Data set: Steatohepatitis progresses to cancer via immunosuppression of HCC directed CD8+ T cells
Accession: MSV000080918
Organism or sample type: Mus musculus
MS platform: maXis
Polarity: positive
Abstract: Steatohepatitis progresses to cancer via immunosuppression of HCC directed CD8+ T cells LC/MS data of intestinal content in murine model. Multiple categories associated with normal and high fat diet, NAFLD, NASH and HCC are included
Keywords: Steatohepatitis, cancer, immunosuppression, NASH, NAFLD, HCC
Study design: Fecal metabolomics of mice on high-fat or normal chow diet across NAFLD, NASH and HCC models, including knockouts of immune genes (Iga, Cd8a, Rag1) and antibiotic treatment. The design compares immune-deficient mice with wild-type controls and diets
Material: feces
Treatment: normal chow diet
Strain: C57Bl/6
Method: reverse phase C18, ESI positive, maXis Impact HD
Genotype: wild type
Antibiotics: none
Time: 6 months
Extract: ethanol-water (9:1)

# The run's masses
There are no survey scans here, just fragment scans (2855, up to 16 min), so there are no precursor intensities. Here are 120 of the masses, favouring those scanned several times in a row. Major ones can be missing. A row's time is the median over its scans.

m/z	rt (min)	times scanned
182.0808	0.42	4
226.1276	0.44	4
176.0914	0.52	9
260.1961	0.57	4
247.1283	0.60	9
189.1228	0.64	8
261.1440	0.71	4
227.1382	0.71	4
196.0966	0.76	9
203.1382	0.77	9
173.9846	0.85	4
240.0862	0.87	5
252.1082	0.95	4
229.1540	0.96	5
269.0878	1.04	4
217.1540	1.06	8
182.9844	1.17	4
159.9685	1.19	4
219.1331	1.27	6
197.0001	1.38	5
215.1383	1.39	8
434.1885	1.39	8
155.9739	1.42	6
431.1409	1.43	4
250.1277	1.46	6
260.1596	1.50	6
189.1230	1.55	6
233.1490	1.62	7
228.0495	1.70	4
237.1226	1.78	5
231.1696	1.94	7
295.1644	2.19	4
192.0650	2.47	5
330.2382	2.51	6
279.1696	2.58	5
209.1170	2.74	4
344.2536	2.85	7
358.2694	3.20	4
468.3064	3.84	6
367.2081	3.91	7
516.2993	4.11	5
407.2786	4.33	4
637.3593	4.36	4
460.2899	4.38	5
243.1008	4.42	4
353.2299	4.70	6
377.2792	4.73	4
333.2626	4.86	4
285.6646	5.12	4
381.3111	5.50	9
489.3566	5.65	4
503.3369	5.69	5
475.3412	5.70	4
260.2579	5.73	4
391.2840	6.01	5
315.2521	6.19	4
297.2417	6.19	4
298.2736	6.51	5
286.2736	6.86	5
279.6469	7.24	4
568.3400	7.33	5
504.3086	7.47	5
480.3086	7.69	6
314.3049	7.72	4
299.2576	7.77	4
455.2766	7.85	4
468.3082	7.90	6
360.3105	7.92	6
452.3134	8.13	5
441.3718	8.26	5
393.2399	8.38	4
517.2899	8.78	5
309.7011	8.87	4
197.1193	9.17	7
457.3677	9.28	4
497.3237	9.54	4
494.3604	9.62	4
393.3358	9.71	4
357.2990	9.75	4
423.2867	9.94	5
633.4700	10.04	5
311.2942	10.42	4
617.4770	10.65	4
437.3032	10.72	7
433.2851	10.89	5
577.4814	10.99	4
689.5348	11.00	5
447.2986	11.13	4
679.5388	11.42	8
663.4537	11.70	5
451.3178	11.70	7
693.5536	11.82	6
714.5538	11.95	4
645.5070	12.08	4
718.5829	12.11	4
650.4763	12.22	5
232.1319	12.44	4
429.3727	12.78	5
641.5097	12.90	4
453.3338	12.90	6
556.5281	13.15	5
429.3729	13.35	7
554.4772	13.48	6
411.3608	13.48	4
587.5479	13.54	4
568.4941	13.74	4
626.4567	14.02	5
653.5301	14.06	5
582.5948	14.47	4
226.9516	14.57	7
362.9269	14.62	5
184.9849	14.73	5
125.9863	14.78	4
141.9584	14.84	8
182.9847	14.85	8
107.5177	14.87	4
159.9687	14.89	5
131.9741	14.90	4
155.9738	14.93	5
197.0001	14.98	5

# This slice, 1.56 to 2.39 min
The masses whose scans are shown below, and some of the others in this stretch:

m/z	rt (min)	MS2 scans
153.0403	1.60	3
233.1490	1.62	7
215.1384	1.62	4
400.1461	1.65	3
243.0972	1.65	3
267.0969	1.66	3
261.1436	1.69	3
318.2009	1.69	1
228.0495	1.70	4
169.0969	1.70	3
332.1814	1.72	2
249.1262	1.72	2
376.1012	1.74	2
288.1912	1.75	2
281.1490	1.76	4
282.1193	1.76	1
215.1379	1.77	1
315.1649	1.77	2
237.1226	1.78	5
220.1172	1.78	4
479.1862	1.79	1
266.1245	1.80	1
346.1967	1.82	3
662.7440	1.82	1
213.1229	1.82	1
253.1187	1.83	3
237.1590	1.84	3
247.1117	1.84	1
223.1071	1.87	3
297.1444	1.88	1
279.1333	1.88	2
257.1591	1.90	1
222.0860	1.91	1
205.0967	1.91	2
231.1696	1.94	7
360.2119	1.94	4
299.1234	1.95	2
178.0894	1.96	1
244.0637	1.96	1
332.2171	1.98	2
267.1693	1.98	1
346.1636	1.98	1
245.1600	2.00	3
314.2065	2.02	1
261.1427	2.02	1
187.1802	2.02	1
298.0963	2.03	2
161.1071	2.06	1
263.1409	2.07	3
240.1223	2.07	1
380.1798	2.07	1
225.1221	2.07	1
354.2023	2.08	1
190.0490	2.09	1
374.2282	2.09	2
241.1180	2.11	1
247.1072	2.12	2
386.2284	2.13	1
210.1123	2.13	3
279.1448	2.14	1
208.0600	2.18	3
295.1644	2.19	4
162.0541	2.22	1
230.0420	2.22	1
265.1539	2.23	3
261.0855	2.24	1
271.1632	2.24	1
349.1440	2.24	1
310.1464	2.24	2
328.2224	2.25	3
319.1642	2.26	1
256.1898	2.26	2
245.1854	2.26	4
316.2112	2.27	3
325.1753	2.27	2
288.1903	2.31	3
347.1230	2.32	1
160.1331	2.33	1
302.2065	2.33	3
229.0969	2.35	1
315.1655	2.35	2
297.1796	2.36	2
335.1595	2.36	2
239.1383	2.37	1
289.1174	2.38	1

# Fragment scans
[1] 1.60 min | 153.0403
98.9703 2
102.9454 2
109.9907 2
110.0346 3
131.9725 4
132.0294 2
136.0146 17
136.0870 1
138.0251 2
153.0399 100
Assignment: [M+H]+ of C5H4N4O2; best candidate, uncertain: Oxypurinol, O=c1nc2[nH][nH]cc-2c(=O)[nH]1.
Chance of each structure for C5H4N4O2 [M+H]+: 0.61 Oxypurinol, O=c1nc2[nH][nH]cc-2c(=O)[nH]1 | 0.04 3-hydroxy-7H-purin-6-one, O=c1ncn(O)c2nc[nH]c12 | 0.35 something else
Annotated peaks: 110.0346: C4H4N3O+ loss of HNCO | 153.0399: C5H5N4O2+ (precursor)

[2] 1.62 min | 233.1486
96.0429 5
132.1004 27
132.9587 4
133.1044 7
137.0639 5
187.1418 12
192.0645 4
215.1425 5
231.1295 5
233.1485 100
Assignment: Ion formula probably C10H21N2O4+.

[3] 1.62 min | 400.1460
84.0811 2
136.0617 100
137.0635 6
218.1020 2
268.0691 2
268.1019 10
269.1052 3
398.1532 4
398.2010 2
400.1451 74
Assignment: [M+H]+ of C15H21N5O8; a weak lead is Nc1ncnc2c1ncn2C1OC(COC2OC(CO)C(O)C2O)C(O)C1O or something close to it. Likely class: Purine nucleosides.
Chance of each structure for C15H21N5O8 [M+H]+: 0.34 Nc1ncnc2c1ncn2C1OC(COC2OC(CO)C(O)C2O)C(O)C1O | 0.18 Nc1ncnc2c1ncn2C1OC(CO)C(OC2OC(CO)C(O)C2O)C1O | 0.11 Nc1ncnc2c1ncn2C1OC(CO)C(O)C1OC1OC(CO)C(O)C1O | 0.04 Nc1ncnc2c1ncn2C1OC(COC2OCC(O)C(O)C2O)C(O)C1O | 0.04 OCC1OC(Nc2ncnc3c2ncn3C2OC(CO)C(O)C2O)C(O)C1O | 0.29 something else
Annotated peaks: 136.0617: C5H6N5+ | 268.1019: C9H18NO8+ | 400.1451: C15H22N5O8+ (precursor)

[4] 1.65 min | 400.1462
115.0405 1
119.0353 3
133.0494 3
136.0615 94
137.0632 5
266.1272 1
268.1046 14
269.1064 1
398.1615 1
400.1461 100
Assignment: C15H22N5O8+; most likely C15H21N5O8 as [M+H]+. No structure assigned.
Chance of each structure for C15H21N5O8 [M+H]+: 0.17 Nc1ncnc2c1ncn2C1OC(COC2OC(CO)C(O)C2O)C(O)C1O | 0.12 Nc1ncnc2c1ncn2C1OC(CO)C(O)C1OC1OC(CO)C(O)C1O | 0.12 OCC1OC(Nc2ncnc3c2ncn3C2OC(CO)C(O)C2O)C(O)C1O | 0.05 Nc1ncnc2c1ncn2C1OC(CO)C(OC2OC(CO)C(O)C2O)C1O | 0.03 N=c1c2ncn(C3OC(CO)C(O)C3O)c2ncn1C1OC(CO)C(O)C1O | 0.51 something else
Annotated peaks: 136.0615: C5H6N5+ | 268.1046: C10H14N5O4+ | 400.1461: C15H22N5O8+ (precursor)

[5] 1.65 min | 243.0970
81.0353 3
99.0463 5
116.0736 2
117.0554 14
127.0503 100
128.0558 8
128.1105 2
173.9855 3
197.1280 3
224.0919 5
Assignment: C10H15N2O5+; most likely C10H14N2O5 as [M+H]+. No structure assigned. A better scan would help confirm this.
Chance of each structure for C10H14N2O5 [M+H]+: 0.23 Thymidine, Cc1cn(C2CC(O)C(CO)O2)c(=O)[nH]c1=O | 0.04 Cc1cn(C2OCC(O)C2CO)c(=O)nc1O | 0.73 something else
Annotated peaks: 117.0554: C5H9O3+ | 127.0503: C5H7N2O2+

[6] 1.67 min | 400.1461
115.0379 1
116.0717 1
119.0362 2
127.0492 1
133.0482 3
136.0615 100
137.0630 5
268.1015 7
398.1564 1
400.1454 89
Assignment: C15H22N5O8+; most likely C15H21N5O8 as [M+H]+. No structure assigned. Likely class: Purine nucleosides.
Chance of each structure for C15H21N5O8 [M+H]+: 0.17 Nc1ncnc2c1ncn2C1OC(COC2OC(CO)C(O)C2O)C(O)C1O | 0.12 Nc1ncnc2c1ncn2C1OC(CO)C(O)C1OC1OC(CO)C(O)C1O | 0.12 OCC1OC(Nc2ncnc3c2ncn3C2OC(CO)C(O)C2O)C(O)C1O | 0.05 Nc1ncnc2c1ncn2C1OC(CO)C(OC2OC(CO)C(O)C2O)C1O | 0.03 N=c1c2ncn(C3OC(CO)C(O)C3O)c2ncn1C1OC(CO)C(O)C1O | 0.51 something else
Annotated peaks: 136.0615: C5H6N5+ | 268.1015: C9H18NO8+ | 400.1454: C15H22N5O8+ (precursor)

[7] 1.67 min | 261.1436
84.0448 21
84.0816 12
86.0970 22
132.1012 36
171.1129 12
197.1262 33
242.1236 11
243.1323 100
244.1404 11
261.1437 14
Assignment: C11H21N2O5+; most likely C11H20N2O5 as [M+H]+. No structure assigned. Likely class: Carboxylic acids and derivatives.
Chance of each structure for C11H20N2O5 [M+H]+: 0.08 Glu-Leu, CC(C)CC(NC(=O)C(N)CCC(=O)O)C(=O)O | 0.06 glutamylisoleucine, CCC(C)C(NC(=O)C(N)CCC(=O)O)C(=O)O | 0.86 something else
Annotated peaks: 84.0448: C4H6NO+ | 84.0816: C5H10N+ | 86.0970: C5H12N+ | 132.1012: C6H14NO2+ | 171.1129: C8H15N2O2+ loss of C3H6O3 | 243.1323: C11H19N2O4+ loss of H2O | 261.1437: C11H21N2O5+ (precursor)

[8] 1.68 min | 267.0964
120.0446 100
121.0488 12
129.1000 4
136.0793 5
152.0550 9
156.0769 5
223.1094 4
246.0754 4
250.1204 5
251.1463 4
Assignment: C12H15N2O5+; most likely C12H14N2O5 as [M+H]+. No structure assigned.
Chance of each structure for C12H14N2O5 [M+H]+: 0.26 Aminobenzoyl-glutamate, Nc1ccc(C(=O)NC(CCC(=O)O)C(=O)O)cc1 | 0.05 3-acetyloxy-2-[(2-aminobenzoyl)amino]propanoic acid, CC(=O)OCC(NC(=O)c1ccccc1N)C(=O)O | 0.69 something else
Annotated peaks: 120.0446: C7H6NO+ | 152.0550: C4H10NO5+

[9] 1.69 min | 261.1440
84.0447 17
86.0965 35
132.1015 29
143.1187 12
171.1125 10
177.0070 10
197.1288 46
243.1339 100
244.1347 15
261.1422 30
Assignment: C11H21N2O5+; most likely C11H20N2O5 as [M+H]+. No structure assigned.
Chance of each structure for C11H20N2O5 [M+H]+: 0.17 Glu-Leu, CC(C)CC(NC(=O)C(N)CCC(=O)O)C(=O)O | 0.14 glutamylisoleucine, CCC(C)C(NC(=O)C(N)CCC(=O)O)C(=O)O | 0.05 gamma-Glutamylleucine, CC(C)CC(NC(=O)CCC(N)C(=O)O)C(=O)O | 0.64 something else
Annotated peaks: 84.0447: C4H6NO+ | 86.0965: C5H12N+ | 132.1015: C6H14NO2+ | 143.1187: C7H15N2O+ | 171.1125: C8H15N2O2+ loss of C3H6O3 | 197.1288: C10H17N2O2+ loss of CH2O2 + H2O | 243.1339: C11H19N2O4+ loss of H2O | 261.1422: C11H21N2O5+ (precursor)

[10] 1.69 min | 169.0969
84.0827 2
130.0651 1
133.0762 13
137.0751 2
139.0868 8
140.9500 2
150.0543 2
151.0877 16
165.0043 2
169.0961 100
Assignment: C8H13N2O2+; most likely C8H12N2O2 as [M+H]+. No structure assigned.

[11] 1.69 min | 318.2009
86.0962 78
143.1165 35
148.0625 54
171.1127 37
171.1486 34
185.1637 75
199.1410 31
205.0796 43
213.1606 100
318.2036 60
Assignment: Ion formula probably C14H28N3O5+. Another ion of the same compound would help confirm this.
Annotated peaks: 86.0962: C5H12N+ | 148.0625: C8H8N2O+• | 171.1127: C8H15N2O2+ | 171.1486: C9H19N2O+ | 185.1637: C10H21N2O+ | 213.1606: C11H21N2O2+ | 318.2036: C14H28N3O5+ (precursor)

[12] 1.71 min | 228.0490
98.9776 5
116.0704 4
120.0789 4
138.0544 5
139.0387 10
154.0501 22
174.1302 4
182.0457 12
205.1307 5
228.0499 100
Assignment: Ion formula probably C9H10NO6+.

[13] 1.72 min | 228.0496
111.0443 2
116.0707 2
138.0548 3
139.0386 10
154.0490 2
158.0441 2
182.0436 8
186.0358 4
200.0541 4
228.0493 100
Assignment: Ion formula probably C9H10NO6+.
Annotated peaks: 111.0443: C6H7O2+ | 138.0548: C7H8NO2+ loss of C2H2O4 | 139.0386: C7H7O3+ loss of C2H3NO3 | 154.0490: C7H8NO3+ loss of C2H2O3 | 158.0441: C6H8NO4+ loss of C3H2O2 | 182.0436: C8H8NO4+ loss of CH2O2 | 200.0541: C8H10NO5+ loss of CO | 228.0493: C9H10NO6+ (precursor)

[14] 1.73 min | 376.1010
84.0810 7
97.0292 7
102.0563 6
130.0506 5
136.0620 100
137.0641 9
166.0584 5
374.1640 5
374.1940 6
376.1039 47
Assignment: Ion formula probably C12H19N5O7P+.
Chance of each structure for C12H18N5O7P [M+H]+: 0.36 CCOP(=O)(O)OCC1OC(n2cnc3c(N)ncnc32)C(O)C1O | 0.06 COP(=O)(OC)OCC1OC(n2cnc3c(N)ncnc32)C(O)C1O | 0.58 something else
Annotated peaks: 84.0810: C5H10N+ | 97.0292: C5H5O2+ | 130.0506: C5H8NO3+ | 136.0620: C5H6N5+ | 376.1039: C12H19N5O7P+ (precursor)

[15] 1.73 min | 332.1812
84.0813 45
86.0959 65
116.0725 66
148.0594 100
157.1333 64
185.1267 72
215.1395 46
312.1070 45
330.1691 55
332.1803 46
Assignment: Ion formula C14H26N3O6+; adduct and structure open. A better scan would help confirm this.

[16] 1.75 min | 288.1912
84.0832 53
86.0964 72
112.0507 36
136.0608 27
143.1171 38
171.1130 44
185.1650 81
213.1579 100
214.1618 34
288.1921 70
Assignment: Ion formula probably C13H26N3O4+. A better scan would help confirm this.

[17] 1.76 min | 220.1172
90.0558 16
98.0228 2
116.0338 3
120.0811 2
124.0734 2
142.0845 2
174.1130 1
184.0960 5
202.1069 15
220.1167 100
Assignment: C9H17NO5, seen as [M+H]+. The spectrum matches pantothenic acid, CC(C)(CO)C(O)C(=O)NCCC(=O)O (MSI level 2).
Annotated peaks: 90.0558: C3H8NO2+ | 98.0228: C4H4NO2+ | 116.0338: C4H6NO3+ | 174.1130: C8H16NO3+ loss of CH2O2 | 184.0960: C9H14NO3+ loss of 2 H2O | 202.1069: C9H16NO4+ loss of H2O | 220.1167: C9H18NO5+ (precursor)

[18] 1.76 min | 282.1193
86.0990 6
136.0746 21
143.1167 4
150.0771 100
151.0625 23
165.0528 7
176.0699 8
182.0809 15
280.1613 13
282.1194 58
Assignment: Ion formula probably C11H16N5O4+.
Annotated peaks: 150.0771: C6H8N5+ | 151.0625: C8H9NO2+• | 182.0809: C9H12NO3+ | 282.1194: C11H16N5O4+ (precursor)

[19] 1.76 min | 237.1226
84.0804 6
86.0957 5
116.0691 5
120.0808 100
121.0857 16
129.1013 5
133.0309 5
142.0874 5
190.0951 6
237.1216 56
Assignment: C12H17N2O3+; most likely C12H16N2O3 as [M+H]+. No structure assigned.
Annotated peaks: 84.0804: C5H10N+ | 86.0957: C5H12N+ | 120.0808: C8H10N+ | 129.1013: C6H13N2O+ | 237.1216: C12H17N2O3+ (precursor)

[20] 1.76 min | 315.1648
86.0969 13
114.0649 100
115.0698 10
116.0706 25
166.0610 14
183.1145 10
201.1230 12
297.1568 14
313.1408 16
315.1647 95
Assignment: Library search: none. Formula: undetermined. By mass alone: 116.0706 C5H10NO2+, 86.0969 C5H12N+.

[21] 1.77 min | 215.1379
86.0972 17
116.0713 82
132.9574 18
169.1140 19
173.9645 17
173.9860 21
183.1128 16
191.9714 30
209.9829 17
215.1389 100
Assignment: Ion formula probably C10H19N2O3+.

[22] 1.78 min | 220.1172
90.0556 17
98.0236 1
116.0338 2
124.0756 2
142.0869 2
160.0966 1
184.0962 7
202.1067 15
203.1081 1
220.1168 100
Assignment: Neutral formula C9H17NO5 ([M+H]+); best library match pantothenic acid, SMILES CC(C)(CO)C(O)C(=O)NCCC(=O)O.
Annotated peaks: 90.0556: C3H8NO2+ | 98.0236: C4H4NO2+ | 116.0338: C4H6NO3+ | 124.0756: C7H10NO+ | 142.0869: C7H12NO2+ loss of C2H6O3 | 160.0966: C7H14NO3+ loss of C2H4O2 | 184.0962: C9H14NO3+ loss of 2 H2O | 202.1067: C9H16NO4+ loss of H2O | 220.1168: C9H18NO5+ (precursor)

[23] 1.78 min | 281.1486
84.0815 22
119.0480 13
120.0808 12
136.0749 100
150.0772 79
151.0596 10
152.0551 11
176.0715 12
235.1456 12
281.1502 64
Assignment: C14H21N2O4+; most likely C14H20N2O4 as [M+H]+. No structure assigned.
Annotated peaks: 84.0815: C5H10N+ | 120.0808: C8H10N+ | 136.0749: C8H10NO+ | 176.0715: C10H10NO2+ | 281.1502: C14H21N2O4+ (precursor)

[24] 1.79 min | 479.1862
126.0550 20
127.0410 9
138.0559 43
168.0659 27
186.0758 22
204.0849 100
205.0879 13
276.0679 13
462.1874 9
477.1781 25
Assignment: C19H31N2O12+; most likely C19H30N2O12 as [M+H]+. No structure assigned.

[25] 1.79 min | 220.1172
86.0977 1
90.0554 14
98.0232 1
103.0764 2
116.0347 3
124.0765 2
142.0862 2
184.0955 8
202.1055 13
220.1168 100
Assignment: Neutral formula C9H17NO5 ([M+H]+); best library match pantothenic acid, SMILES CC(C)(CO)C(O)C(=O)NCCC(=O)O.
Annotated peaks: 90.0554: C3H8NO2+ | 98.0232: C4H4NO2+ | 116.0347: C4H6NO3+ | 124.0765: C7H10NO+ | 142.0862: C7H12NO2+ loss of C2H6O3 | 220.1168: C9H18NO5+ (precursor)

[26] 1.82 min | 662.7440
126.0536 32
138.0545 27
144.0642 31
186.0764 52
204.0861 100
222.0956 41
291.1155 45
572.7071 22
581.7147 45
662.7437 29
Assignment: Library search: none. Formula: undetermined.

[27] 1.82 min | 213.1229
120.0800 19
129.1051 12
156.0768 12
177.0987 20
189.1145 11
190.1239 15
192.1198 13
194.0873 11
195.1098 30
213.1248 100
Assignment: Ion formula probably C10H17N2O3+.

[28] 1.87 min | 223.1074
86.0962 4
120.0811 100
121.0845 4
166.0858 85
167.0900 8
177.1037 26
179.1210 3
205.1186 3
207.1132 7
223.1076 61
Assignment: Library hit: Glycyl-L-phenylalanine; C11H14N2O3; [M+H]+; c1ccc(CC(NC(=O)CN)C(=O)O)cc1.
Annotated peaks: 120.0811: C8H10N+ phenylalanine immonium | 166.0858: C9H12NO2+ loss of C2H3NO | 223.1076: C11H15N2O3+ (precursor)

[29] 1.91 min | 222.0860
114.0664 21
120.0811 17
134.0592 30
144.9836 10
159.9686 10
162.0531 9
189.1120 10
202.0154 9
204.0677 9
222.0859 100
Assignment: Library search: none. Ranked ion formulas (unconfirmed): C10H12N3O3+, score 0.09. By mass alone: 120.0811 C8H10N+.

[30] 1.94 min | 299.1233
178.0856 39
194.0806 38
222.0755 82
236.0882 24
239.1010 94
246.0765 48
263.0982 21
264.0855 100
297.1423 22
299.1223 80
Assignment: Ion formula C13H19N2O6+; adduct and structure open.
Annotated peaks: 178.0856: C10H12NO2+ | 194.0806: C10H12NO3+ | 222.0755: C11H12NO4+ loss of C2H7NO2 | 239.1010: C11H15N2O4+ loss of C2H4O2 | 246.0765: C13H12NO4+ loss of 2 H2O + NH3 | 264.0855: C13H14NO5+ loss of H2O + NH3 | 299.1223: C13H19N2O6+ (precursor)

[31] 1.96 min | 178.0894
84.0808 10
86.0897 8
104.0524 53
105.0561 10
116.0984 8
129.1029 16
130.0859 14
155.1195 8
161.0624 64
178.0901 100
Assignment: C7H16NO2S+; most likely C7H15NO2S as [M+H]+. No structure assigned.
Chance of each structure for C7H15NO2S [M+H]+: 0.14 Methionine ethyl ester, CCOC(=O)C(N)CCSC | 0.86 something else
Annotated peaks: 84.0808: C5H10N+ loss of C2H6O2S | 104.0524: C4H10NS+ loss of C3H6O2 | 130.0859: C6H12NO2+ loss of CH4S | 161.0624: C7H13O2S+ loss of NH3 | 178.0901: C7H16NO2S+ (precursor)

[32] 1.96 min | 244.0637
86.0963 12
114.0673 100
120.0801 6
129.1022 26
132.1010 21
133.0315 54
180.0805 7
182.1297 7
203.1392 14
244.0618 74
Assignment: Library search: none. Ranked ion formulas (unconfirmed): C10H14NO4S+, score 0.26. By mass alone: 120.0801 C8H10N+, 86.0963 C5H12N+.

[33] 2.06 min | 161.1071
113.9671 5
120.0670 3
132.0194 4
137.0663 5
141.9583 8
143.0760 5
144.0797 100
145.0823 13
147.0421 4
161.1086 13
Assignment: Ion formula probably C10H13N2+. This spectrum alone may not be enough to confirm it.
Annotated peaks: 144.0797: C10H10N+ loss of NH3 | 161.1086: C10H13N2+ (precursor)

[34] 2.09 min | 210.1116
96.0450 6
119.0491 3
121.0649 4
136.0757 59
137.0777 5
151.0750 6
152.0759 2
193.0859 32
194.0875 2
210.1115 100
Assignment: [M+H]+ of C11H15NO3. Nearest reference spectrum Tyrosine ethyl ester, CCOC(=O)C(N)Cc1ccc(O)cc1; the fit is partial, so an isomer is as likely.
Annotated peaks: 119.0491: C8H7O+ loss of C3H9NO2 | 121.0649: C8H9O+ loss of C3H7NO2 | 136.0757: C8H10NO+ loss of C3H6O2 | 151.0750: C9H11O2+ loss of C2H5NO | 193.0859: C11H13O3+ loss of NH3 | 210.1115: C11H16NO3+ (precursor)

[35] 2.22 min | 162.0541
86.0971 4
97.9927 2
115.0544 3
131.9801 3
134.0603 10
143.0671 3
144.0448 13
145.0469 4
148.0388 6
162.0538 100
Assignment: Ion formula C9H8NO2+; adduct and structure open. May be an in-source fragment.
Annotated peaks: 134.0603: C8H8NO+ loss of CO | 144.0448: C9H6NO+ loss of H2O | 148.0388: C8H6NO2+ loss of CH2 | 162.0538: C9H8NO2+ (precursor)

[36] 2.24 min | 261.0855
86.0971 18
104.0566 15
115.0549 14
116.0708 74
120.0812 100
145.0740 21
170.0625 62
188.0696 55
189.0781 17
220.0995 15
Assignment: Ion formula probably C13H13N2O4+. A better scan would help confirm this.

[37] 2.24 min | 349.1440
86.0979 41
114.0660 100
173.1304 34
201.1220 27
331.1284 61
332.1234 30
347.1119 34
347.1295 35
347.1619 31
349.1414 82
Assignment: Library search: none. Formula: undetermined.

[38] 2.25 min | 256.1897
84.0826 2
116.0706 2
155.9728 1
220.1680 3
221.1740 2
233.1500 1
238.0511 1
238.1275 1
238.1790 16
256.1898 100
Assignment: Ion formula C14H26NO3+; adduct and structure open.
Annotated peaks: 116.0706: C5H10NO2+ | 220.1680: C14H22NO+ loss of 2 H2O | 238.1790: C14H24NO2+ loss of H2O | 256.1898: C14H26NO3+ (precursor)

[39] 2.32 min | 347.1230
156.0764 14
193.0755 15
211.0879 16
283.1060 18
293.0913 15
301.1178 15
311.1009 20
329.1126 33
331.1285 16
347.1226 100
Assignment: Ion formula C17H19N2O6+; adduct and structure open.
Chance of each structure for C17H18N2O6 [M+H]+: 0.10 Nifedipine, COC(=O)C1=C(C)NC(C)=C(C(=O)OC)C1c1ccccc1[N+](=O)[O-] | 0.03 CCC(C)c1ccc(O)c(-c2c(C(=O)O)c(N)[nH]c(=O)c2C(=O)O)c1 | 0.87 something else
Annotated peaks: 193.0755: C13H9N2+ | 283.1060: C16H15N2O3+ loss of CH2O2 + H2O | 293.0913: C17H13N2O3+ loss of 3 H2O | 301.1178: C16H17N2O4+ loss of CH2O2 | 311.1009: C17H15N2O4+ loss of 2 H2O | 329.1126: C17H17N2O5+ loss of H2O | 347.1226: C17H19N2O6+ (precursor)

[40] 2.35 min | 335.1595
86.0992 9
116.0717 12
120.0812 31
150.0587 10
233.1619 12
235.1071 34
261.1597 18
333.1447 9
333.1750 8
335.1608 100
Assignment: Ion formula probably C17H23N2O5+.

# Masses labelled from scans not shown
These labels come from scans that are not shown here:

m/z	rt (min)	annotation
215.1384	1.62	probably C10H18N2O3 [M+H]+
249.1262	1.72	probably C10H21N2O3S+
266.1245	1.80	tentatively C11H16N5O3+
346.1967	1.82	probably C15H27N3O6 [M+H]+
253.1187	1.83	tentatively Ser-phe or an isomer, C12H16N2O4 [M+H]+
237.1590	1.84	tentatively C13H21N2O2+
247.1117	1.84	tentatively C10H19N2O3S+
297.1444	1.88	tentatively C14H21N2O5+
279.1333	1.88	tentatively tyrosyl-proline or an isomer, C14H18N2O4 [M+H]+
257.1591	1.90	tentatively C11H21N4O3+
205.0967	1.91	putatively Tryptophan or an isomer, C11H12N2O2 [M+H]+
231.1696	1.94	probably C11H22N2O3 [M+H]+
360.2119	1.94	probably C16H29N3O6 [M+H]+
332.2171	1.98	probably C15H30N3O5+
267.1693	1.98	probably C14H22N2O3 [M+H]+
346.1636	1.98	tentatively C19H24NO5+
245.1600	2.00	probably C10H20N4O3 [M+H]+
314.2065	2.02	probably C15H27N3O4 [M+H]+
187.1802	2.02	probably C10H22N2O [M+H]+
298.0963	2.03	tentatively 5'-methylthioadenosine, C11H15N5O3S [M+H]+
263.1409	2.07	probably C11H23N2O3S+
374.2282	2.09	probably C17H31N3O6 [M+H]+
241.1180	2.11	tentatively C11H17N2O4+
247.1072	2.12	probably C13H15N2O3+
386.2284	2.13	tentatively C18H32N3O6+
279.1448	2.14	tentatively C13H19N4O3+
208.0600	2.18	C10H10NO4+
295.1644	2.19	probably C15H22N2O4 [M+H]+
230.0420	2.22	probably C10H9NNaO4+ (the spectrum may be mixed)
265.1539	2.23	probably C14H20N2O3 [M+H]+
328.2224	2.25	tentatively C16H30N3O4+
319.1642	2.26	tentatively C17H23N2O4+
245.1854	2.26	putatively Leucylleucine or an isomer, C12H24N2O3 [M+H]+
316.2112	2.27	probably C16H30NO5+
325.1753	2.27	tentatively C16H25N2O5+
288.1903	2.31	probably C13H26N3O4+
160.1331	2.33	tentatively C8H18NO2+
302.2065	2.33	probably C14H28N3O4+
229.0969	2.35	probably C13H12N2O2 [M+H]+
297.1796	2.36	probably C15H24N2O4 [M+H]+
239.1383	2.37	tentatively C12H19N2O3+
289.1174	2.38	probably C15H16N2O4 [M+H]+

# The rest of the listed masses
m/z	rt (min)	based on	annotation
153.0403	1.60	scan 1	tentatively Oxypurinol, C5H4N4O2 [M+H]+
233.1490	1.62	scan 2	tentatively C10H21N2O4+
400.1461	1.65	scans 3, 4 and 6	tentatively Nc1ncnc2c1ncn2C1OC(COC2OC(CO)C(O)C2O)C(O)C1O or an isomer, C15H21N5O8 [M+H]+
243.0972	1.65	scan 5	probably C10H14N2O5 [M+H]+
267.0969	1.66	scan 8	probably C12H14N2O5 [M+H]+
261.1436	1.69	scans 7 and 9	probably C11H20N2O5 [M+H]+
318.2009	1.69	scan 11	tentatively C14H28N3O5+
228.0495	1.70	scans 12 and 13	tentatively C9H10NO6+
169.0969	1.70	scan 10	probably C8H12N2O2 [M+H]+
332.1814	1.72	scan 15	probably C14H26N3O6+
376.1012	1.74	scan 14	tentatively C12H19N5O7P+
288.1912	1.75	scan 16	tentatively C13H26N3O4+
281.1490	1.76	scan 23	probably C14H20N2O4 [M+H]+
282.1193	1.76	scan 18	tentatively C11H16N5O4+
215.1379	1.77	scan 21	tentatively C10H19N2O3+
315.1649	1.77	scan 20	unlabelled
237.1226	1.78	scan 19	probably C12H16N2O3 [M+H]+
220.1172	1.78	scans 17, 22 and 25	putatively pantothenic acid, C9H17NO5 [M+H]+
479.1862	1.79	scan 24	probably C19H30N2O12 [M+H]+
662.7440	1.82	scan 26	unlabelled
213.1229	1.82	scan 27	tentatively C10H17N2O3+
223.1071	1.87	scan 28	putatively Glycyl-L-phenylalanine, C11H14N2O3 [M+H]+
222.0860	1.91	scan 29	unlabelled
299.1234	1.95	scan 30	C13H19N2O6+
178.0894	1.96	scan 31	probably C7H15NO2S [M+H]+
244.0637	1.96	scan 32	unlabelled
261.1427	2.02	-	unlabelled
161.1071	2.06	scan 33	tentatively C10H13N2+
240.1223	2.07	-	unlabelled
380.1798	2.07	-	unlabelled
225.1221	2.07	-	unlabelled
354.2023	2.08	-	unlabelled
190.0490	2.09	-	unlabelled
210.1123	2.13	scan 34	tentatively Tyrosine ethyl ester or an isomer, C11H15NO3 [M+H]+
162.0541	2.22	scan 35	C9H8NO2+
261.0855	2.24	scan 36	tentatively C13H13N2O4+
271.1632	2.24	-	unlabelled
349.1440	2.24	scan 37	unlabelled
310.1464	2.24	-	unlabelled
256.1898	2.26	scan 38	C14H26NO3+
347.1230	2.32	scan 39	C17H19N2O6+
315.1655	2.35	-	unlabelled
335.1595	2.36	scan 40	tentatively C17H23N2O5+